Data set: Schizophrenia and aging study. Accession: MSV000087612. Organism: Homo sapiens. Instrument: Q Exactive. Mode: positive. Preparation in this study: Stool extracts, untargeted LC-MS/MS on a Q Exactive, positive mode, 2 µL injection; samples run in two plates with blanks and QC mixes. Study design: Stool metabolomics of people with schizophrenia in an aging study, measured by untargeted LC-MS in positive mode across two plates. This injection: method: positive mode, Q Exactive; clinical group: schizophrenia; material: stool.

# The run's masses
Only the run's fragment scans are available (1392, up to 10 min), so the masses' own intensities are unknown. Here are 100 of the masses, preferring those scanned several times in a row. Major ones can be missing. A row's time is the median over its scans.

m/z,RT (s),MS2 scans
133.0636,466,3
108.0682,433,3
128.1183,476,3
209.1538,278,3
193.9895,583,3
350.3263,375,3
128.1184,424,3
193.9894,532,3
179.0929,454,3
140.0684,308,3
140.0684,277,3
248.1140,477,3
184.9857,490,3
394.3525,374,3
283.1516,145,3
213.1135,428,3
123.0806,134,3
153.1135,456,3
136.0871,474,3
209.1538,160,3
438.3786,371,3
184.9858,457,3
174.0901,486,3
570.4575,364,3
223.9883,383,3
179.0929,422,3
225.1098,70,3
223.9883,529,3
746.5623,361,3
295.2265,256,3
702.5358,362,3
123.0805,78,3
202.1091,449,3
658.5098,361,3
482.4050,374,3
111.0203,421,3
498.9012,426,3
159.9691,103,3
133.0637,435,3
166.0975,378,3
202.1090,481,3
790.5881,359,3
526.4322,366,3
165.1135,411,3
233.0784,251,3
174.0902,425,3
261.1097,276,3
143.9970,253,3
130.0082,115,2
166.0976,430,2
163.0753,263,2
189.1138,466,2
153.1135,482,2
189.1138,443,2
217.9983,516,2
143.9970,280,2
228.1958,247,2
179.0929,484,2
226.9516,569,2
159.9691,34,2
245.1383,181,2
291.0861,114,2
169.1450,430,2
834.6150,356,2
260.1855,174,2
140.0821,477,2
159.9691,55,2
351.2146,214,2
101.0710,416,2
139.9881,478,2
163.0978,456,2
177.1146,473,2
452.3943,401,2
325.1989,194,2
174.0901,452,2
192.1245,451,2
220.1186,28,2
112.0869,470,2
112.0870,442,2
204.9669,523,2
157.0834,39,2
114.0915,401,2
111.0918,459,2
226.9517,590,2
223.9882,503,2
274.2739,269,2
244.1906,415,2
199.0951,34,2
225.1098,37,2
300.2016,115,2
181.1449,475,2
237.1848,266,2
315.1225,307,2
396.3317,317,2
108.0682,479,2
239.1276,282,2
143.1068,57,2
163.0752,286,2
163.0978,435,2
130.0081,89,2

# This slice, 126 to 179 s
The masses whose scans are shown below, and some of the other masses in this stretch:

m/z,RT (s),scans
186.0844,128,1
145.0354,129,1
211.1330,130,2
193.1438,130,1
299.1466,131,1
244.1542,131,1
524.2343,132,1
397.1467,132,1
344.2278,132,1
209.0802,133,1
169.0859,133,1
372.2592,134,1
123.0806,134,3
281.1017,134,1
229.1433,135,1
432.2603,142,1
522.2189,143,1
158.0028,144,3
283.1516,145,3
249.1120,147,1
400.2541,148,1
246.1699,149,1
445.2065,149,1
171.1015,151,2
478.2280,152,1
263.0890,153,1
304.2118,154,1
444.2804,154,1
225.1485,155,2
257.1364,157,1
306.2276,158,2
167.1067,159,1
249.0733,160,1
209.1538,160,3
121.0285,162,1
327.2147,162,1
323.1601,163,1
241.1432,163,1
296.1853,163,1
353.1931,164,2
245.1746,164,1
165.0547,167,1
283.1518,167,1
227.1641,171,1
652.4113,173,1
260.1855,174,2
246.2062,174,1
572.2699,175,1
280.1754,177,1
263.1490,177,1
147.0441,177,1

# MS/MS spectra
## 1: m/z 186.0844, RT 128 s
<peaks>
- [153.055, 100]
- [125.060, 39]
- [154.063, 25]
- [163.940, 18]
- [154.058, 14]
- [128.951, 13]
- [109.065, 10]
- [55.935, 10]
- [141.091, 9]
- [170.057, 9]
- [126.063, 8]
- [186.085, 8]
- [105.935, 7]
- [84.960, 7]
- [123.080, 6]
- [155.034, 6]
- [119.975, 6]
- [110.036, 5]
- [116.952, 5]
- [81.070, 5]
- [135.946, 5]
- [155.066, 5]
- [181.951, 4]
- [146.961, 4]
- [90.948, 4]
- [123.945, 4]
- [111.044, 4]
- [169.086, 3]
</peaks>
Likely formula C9H12O4 ([M+H]+, ion C9H13O4+). What was isolated is the M+1 isotope of that ion. (p = 0.92)

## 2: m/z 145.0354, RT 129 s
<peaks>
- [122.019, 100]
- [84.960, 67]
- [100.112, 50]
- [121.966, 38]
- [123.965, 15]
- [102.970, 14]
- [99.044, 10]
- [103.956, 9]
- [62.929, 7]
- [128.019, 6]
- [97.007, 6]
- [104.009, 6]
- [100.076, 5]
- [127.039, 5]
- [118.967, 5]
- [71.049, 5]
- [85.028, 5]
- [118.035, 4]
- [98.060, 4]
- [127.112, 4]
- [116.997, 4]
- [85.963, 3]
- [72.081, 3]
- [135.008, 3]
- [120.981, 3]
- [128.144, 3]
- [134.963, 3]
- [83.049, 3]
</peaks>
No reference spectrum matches. Formula: undetermined. Small ions: 99.044 C5H7O2+.

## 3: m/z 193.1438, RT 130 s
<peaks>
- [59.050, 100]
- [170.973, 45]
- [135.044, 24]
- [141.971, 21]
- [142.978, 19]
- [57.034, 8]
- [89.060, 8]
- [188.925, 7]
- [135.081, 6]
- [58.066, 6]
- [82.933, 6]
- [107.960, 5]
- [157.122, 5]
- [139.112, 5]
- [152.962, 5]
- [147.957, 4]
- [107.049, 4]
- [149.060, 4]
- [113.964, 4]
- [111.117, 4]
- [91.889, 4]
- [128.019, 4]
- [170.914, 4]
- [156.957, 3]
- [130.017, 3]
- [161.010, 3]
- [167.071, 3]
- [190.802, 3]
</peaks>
Ion formula probably C9H21O4+. Much of the strong signal is not assigned to this ion.

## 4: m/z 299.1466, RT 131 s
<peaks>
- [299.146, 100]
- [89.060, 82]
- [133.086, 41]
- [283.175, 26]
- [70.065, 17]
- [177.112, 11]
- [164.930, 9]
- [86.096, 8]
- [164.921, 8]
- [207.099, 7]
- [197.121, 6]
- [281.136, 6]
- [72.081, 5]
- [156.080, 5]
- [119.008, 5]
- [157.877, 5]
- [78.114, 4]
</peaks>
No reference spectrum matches. Formula: undetermined. Small ions: 133.086 C6H13O3+, 89.060 C4H9O2+, 86.096 C5H12N+, 72.081 C4H10N+, 70.065 C4H8N+.

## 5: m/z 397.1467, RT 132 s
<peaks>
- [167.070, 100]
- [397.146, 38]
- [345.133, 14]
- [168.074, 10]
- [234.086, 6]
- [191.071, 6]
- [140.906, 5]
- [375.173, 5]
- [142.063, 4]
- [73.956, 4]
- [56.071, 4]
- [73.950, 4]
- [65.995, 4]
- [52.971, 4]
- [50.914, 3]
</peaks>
[M+Na]+ of C17H26O9; a weak lead is Dihydrosyringin, COc1cc(CCCO)cc(OC)c1OC1OC(CO)C(O)C(O)C1O or something close to it. A better scan would help confirm this. (p = 0.51).
Structure candidates for C17H26O9 [M+Na]+, most likely first:
Dihydrosyringin, COc1cc(CCCO)cc(OC)c1OC1OC(CO)C(O)C(O)C1O (0.35)
something else (0.65)
Peak assignments:
167.070 C9H11O3+
191.071 C11H11O3+
397.146 C17H26NaO9+ precursor

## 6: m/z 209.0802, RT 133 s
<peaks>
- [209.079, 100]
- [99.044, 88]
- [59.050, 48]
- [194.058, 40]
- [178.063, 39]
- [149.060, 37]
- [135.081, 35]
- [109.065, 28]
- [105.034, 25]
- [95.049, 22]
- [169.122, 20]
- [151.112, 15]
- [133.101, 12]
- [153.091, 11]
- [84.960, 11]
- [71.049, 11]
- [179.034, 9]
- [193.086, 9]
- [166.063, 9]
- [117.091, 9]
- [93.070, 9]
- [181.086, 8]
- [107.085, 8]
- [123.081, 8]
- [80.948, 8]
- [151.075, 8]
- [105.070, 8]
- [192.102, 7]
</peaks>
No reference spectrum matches. Tentative formulas, best first: C11H13O4+ 0.35. Mass differences fit C2H4O2 to 149.060, C2H2O3 to 135.081. Small ions: 153.091 C9H13O2+, 151.075 C9H11O2+, 135.081 C9H11O+, 133.101 C10H13+, 123.081 C8H11O+, 117.091 C6H13O2+, 109.065 C7H9O+, 107.085 C8H11+, 105.070 C8H9+, 99.044 C5H7O2+, 95.049 C6H7O+, 93.070 C7H9+, 71.049 C4H7O+, 59.050 C3H7O+.

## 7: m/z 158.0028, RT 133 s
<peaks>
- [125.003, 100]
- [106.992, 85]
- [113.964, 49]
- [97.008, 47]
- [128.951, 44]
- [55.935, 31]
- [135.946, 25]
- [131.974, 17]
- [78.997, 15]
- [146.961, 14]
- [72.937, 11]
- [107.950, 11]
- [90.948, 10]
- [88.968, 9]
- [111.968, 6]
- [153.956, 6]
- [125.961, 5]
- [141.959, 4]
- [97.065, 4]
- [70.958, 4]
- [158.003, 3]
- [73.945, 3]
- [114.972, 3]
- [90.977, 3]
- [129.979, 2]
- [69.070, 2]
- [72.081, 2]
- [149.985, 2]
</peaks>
Probably not a sample metabolite as such: iron adduct ion, FeC5H10O2+. A better scan would help confirm this. (p = 0.95)

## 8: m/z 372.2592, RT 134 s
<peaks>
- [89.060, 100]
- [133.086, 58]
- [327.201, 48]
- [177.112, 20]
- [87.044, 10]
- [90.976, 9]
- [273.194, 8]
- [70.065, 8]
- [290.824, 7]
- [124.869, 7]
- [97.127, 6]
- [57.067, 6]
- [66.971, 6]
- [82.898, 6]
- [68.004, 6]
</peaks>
Likely formula C16H34O8 ([M+NH4]+, ion C16H38NO8+). (p = 0.84). Likely class: Organooxygen compounds.
Peak assignments:
87.044 C4H7O2+
89.060 C4H9O2+
133.086 C6H13O3+
177.112 C8H17O4+
327.201 C14H31O8+

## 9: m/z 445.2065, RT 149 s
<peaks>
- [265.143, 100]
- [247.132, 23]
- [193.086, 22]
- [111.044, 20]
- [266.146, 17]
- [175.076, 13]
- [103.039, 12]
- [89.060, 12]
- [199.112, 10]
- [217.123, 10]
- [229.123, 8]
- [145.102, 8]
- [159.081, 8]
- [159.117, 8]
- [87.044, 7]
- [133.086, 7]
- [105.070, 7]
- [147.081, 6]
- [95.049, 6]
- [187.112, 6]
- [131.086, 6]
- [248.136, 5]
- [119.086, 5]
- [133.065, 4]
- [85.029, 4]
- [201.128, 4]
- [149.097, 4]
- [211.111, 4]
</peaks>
C21H32O10, [M+H]+: C1OC2(C)CC(OC3OC(CO)C(O)C(O)C3O)CC1(C)C2(O)C=CC(C)=CC(=O)O or an isomer (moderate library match).
Peak assignments:
85.029 C4H5O2+
95.049 C6H7O+
105.070 C8H9+
111.044 C6H7O2+
119.086 C9H11+
131.086 C10H11+
133.065 C9H9O+
145.102 C11H13+
147.081 C10H11O+
159.081 C11H11O+
159.117 C12H15+
175.076 C11H11O2+
187.112 C13H15O+
193.086 C11H13O3+
199.112 C14H15O+
201.128 C14H17O+
211.111 C15H15O+
217.123 C14H17O2+
229.123 C15H17O2+
247.132 C15H19O3+
265.143 C15H21O4+

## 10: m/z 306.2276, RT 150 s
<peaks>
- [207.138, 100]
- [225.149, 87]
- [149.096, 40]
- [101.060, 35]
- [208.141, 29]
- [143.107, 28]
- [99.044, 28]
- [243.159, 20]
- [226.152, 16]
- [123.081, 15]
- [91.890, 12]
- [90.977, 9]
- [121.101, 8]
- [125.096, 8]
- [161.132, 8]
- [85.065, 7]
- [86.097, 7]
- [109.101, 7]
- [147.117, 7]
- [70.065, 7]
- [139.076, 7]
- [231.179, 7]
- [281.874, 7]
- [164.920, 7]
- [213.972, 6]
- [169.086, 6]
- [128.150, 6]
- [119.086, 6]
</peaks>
The ion is C15H32NO5+. Another ion of the same compound would help confirm this. (p = 0.91).
Peak assignments:
70.065 C4H8N+
85.065 C5H9O+
86.097 C5H12N+
99.044 C5H7O2+
101.060 C5H9O2+
109.101 C8H13+
119.086 C9H11+
121.101 C9H13+
123.081 C8H11O+
125.096 C8H13O+
139.076 C8H11O2+
143.107 C8H15O2+
147.117 C11H15+
149.096 C10H13O+
161.132 C12H17+
207.138 C13H19O2+
225.149 C13H21O3+
243.159 C13H23O4+

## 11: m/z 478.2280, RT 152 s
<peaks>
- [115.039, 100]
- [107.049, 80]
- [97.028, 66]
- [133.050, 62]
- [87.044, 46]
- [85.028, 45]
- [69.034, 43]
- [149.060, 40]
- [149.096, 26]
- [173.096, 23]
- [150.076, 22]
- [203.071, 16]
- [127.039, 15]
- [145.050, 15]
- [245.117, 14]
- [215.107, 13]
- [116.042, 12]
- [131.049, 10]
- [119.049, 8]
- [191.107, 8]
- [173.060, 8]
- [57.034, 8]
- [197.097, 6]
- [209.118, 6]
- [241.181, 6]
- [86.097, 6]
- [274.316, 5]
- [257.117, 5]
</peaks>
The ion is C21H36NO11+. (p = 1.00). Likely class: Fatty Acyls.
Peak assignments:
57.034 C3H5O+
69.034 C4H5O+
85.028 C4H5O2+
87.044 C4H7O2+
97.028 C5H5O2+
107.049 C7H7O+
115.039 C5H7O3+
119.049 C8H7O+
127.039 C6H7O3+
131.049 C9H7O+
133.050 C5H9O4+
145.050 C6H9O4+
149.060 C9H9O2+
149.096 C10H13O+
150.076 C5H12NO4+
173.060 C11H9O2+
173.096 C12H13O+
191.107 C12H15O2+
197.097 C14H13O+
203.071 C12H11O3+
209.118 C12H17O3+
215.107 C14H15O2+
245.117 C15H17O3+
257.117 C16H17O3+

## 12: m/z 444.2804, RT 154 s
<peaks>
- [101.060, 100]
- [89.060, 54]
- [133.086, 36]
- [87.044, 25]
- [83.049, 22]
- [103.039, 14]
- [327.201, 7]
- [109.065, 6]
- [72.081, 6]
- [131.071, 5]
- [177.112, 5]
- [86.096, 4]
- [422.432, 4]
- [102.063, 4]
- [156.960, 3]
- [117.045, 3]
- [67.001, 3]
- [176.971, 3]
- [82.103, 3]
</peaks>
Likely formula C19H38O10 ([M+NH4]+, ion C19H42NO10+). (p = 0.80).
Peak assignments:
83.049 C5H7O+
87.044 C4H7O2+
89.060 C4H9O2+
101.060 C5H9O2+
103.039 C4H7O3+
109.065 C7H9O+
131.071 C6H11O3+
133.086 C6H13O3+
177.112 C8H17O4+
327.201 C14H31O8+

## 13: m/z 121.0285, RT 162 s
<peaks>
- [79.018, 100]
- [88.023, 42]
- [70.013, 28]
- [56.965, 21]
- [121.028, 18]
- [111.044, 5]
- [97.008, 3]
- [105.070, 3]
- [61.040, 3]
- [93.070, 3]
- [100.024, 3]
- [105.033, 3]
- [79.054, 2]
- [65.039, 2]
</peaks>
The ion is C7H5O2+. Possibly formed in the source. (p = 0.93).
Peak assignments:
79.018 C5H3O+
121.028 C7H5O2+ precursor

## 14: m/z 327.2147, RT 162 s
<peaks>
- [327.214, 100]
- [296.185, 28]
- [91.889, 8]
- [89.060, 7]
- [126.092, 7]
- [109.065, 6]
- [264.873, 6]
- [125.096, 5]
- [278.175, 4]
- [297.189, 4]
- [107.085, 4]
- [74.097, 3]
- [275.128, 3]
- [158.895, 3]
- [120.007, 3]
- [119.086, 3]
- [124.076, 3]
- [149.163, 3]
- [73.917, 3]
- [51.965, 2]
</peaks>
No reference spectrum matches. Formula: undetermined. Small ions: 126.092 C7H12NO+, 125.096 C8H13O+, 124.076 C7H10NO+, 119.086 C9H11+, 109.065 C7H9O+, 107.085 C8H11+, 89.060 C4H9O2+, 74.097 C4H12N+.

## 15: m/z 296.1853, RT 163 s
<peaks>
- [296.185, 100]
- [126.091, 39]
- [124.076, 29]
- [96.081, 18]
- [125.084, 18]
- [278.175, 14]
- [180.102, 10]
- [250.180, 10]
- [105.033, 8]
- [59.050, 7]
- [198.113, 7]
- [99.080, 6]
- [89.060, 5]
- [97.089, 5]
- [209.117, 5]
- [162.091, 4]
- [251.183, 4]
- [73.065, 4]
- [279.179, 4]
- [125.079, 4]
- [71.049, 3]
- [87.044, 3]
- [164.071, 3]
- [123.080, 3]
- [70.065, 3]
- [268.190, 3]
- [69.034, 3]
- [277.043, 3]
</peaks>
The ion is C16H26NO4+. (p = 0.99).
Peak assignments:
59.050 C3H7O+
69.034 C4H5O+
70.065 C4H8N+
71.049 C4H7O+
73.065 C4H9O+
87.044 C4H7O2+
96.081 C6H10N+
99.080 C6H11O+
105.033 C7H5O+
123.080 C8H11O+
124.076 C7H10NO+
126.091 C7H12NO+
162.091 C10H12NO+
164.071 C9H10NO2+
180.102 C10H14NO2+
198.113 C10H16NO3+
209.117 C12H17O3+
250.180 C15H24NO2+
268.190 C15H26NO3+
278.175 C16H24NO3+
296.185 C16H26NO4+ precursor

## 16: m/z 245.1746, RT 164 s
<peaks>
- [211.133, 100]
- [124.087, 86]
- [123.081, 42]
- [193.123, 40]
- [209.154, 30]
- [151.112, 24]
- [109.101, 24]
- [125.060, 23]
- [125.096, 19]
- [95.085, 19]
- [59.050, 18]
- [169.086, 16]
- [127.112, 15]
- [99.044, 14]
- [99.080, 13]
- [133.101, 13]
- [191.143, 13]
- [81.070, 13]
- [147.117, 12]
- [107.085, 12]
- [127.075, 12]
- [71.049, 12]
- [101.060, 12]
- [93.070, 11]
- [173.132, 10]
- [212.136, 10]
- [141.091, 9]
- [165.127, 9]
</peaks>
Likely formula C13H24O4 ([M+H]+, ion C13H25O4+). (p = 0.91).
Peak assignments:
59.050 C3H7O+
71.049 C4H7O+
81.070 C6H9+
93.070 C7H9+
95.085 C7H11+
99.044 C5H7O2+
99.080 C6H11O+
101.060 C5H9O2+
107.085 C8H11+
109.101 C8H13+
123.081 C8H11O+
125.060 C7H9O2+
125.096 C8H13O+
127.075 C7H11O2+
127.112 C8H15O+
133.101 C10H13+
141.091 C8H13O2+
147.117 C11H15+
151.112 C10H15O+
165.127 C11H17O+
173.132 C13H17+
191.143 C13H19O+
193.123 C12H17O2+
209.154 C13H21O2+
211.133 C12H19O3+

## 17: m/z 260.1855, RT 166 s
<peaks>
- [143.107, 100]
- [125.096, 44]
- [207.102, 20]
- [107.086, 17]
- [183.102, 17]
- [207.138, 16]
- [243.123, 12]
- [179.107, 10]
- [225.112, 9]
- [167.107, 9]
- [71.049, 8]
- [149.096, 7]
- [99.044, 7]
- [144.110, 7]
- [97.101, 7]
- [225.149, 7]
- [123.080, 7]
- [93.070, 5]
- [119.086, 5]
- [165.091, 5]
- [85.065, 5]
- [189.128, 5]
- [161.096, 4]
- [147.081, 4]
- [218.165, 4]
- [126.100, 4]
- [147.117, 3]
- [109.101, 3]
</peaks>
Likely formula C13H22O4 ([M+NH4]+, ion C13H26NO4+). (p = 0.91).
Peak assignments:
71.049 C4H7O+
85.065 C5H9O+
93.070 C7H9+
97.101 C7H13+
99.044 C5H7O2+
107.086 C8H11+
119.086 C9H11+
123.080 C8H11O+
125.096 C8H13O+
143.107 C8H15O2+
149.096 C10H13O+
161.096 C11H13O+
165.091 C10H13O2+
167.107 C10H15O2+
179.107 C11H15O2+
183.102 C10H15O3+
189.128 C13H17O+
207.138 C13H19O2+
225.149 C13H21O3+

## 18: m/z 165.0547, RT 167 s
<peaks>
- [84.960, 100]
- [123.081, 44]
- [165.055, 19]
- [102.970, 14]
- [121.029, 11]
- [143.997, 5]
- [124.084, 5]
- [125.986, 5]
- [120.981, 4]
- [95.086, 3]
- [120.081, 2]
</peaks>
Ion formula probably C9H9O3+. Much of the strong signal is not assigned to this ion.

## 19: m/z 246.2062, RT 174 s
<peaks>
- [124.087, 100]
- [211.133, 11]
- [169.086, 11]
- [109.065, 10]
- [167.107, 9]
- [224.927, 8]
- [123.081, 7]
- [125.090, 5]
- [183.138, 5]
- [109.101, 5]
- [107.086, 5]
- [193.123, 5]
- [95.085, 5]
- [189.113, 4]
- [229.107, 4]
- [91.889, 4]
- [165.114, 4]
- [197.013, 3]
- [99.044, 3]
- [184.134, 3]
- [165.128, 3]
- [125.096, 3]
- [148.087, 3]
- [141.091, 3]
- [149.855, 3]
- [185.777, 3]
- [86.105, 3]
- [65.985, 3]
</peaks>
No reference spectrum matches. Formula: undetermined.

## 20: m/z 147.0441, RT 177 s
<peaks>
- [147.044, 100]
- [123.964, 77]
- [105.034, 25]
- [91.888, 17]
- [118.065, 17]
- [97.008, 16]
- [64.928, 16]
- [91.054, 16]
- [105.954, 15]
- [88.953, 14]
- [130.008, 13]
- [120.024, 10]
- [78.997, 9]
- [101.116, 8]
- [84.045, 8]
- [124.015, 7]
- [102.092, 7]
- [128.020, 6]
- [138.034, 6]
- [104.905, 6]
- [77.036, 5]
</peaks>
Ion formula probably C9H7O2+. Possibly formed in the source. Much of the strong signal is not assigned to this ion.

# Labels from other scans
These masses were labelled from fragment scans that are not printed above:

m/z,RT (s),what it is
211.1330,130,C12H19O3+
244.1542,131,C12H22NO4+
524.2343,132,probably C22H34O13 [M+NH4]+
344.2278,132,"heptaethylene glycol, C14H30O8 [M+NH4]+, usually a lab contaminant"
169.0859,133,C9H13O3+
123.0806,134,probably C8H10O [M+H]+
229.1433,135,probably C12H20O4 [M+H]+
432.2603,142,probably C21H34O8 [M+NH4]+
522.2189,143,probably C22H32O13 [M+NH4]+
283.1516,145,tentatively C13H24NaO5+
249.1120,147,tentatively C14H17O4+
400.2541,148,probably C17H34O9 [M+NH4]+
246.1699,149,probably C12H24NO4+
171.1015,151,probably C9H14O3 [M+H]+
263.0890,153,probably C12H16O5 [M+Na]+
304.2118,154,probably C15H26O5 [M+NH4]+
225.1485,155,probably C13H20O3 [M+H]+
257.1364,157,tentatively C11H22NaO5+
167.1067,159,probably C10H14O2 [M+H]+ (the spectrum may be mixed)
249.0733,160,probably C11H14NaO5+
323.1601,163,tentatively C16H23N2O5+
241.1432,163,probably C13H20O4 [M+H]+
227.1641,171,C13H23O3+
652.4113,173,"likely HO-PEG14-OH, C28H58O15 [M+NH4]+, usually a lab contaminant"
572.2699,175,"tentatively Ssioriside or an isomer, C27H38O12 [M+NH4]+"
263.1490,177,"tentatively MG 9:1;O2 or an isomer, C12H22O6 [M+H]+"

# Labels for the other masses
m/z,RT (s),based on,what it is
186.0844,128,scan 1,perhaps an isotope peak of C9H13O4+
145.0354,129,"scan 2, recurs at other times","no label (perhaps background, or a peak's tail)"
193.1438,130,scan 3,tentatively C9H21O4+ (the spectrum may be mixed)
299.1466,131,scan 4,no label
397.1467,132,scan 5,"tentatively Dihydrosyringin or an isomer, C17H26O9 [M+Na]+"
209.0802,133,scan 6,no label
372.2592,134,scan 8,probably C16H34O8 [M+NH4]+
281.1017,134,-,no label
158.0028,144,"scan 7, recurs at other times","probably an iron adduct ion (perhaps background, or a peak's tail)"
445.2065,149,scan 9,"tentatively CC(C=CC1(O)C2(C)COC1(C)CC(OC1OC(CO)C(O)C(O)C1O)C2)=CC(=O)O or an isomer, C21H32O10 [M+H]+"
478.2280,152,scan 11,C21H36NO11+
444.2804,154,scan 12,probably C19H38O10 [M+NH4]+
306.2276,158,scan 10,probably C15H32NO5+
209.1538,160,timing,probably [M+H-2H2O]+ of the molecule that gives 245.1746 (C13H24O4)
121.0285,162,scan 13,probably C7H5O2+
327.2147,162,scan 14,no label
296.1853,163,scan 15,C16H26NO4+
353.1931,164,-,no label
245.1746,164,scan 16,probably C13H24O4 [M+H]+
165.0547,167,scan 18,tentatively C9H9O3+ (the spectrum may be mixed)
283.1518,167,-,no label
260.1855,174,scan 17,probably C13H22O4 [M+NH4]+
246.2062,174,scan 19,no label
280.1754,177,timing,probably [M+NH4]+ of the molecule that gives 263.1490 (tentatively MG 9:1;O2 or an isomer)
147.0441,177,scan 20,tentatively C9H7O2+ (the spectrum may be mixed)

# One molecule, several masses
- At 164 s, 2 masses probably come from one molecule, C13H24O4: 245.1746 [M+H]+ and 209.1538 [M+H-2H2O]+.
- At 177 s, 2 masses probably come from one molecule, tentatively MG 9:1;O2 or an isomer (C12H22O6): 263.1490 [M+H]+ and 280.1754 [M+NH4]+.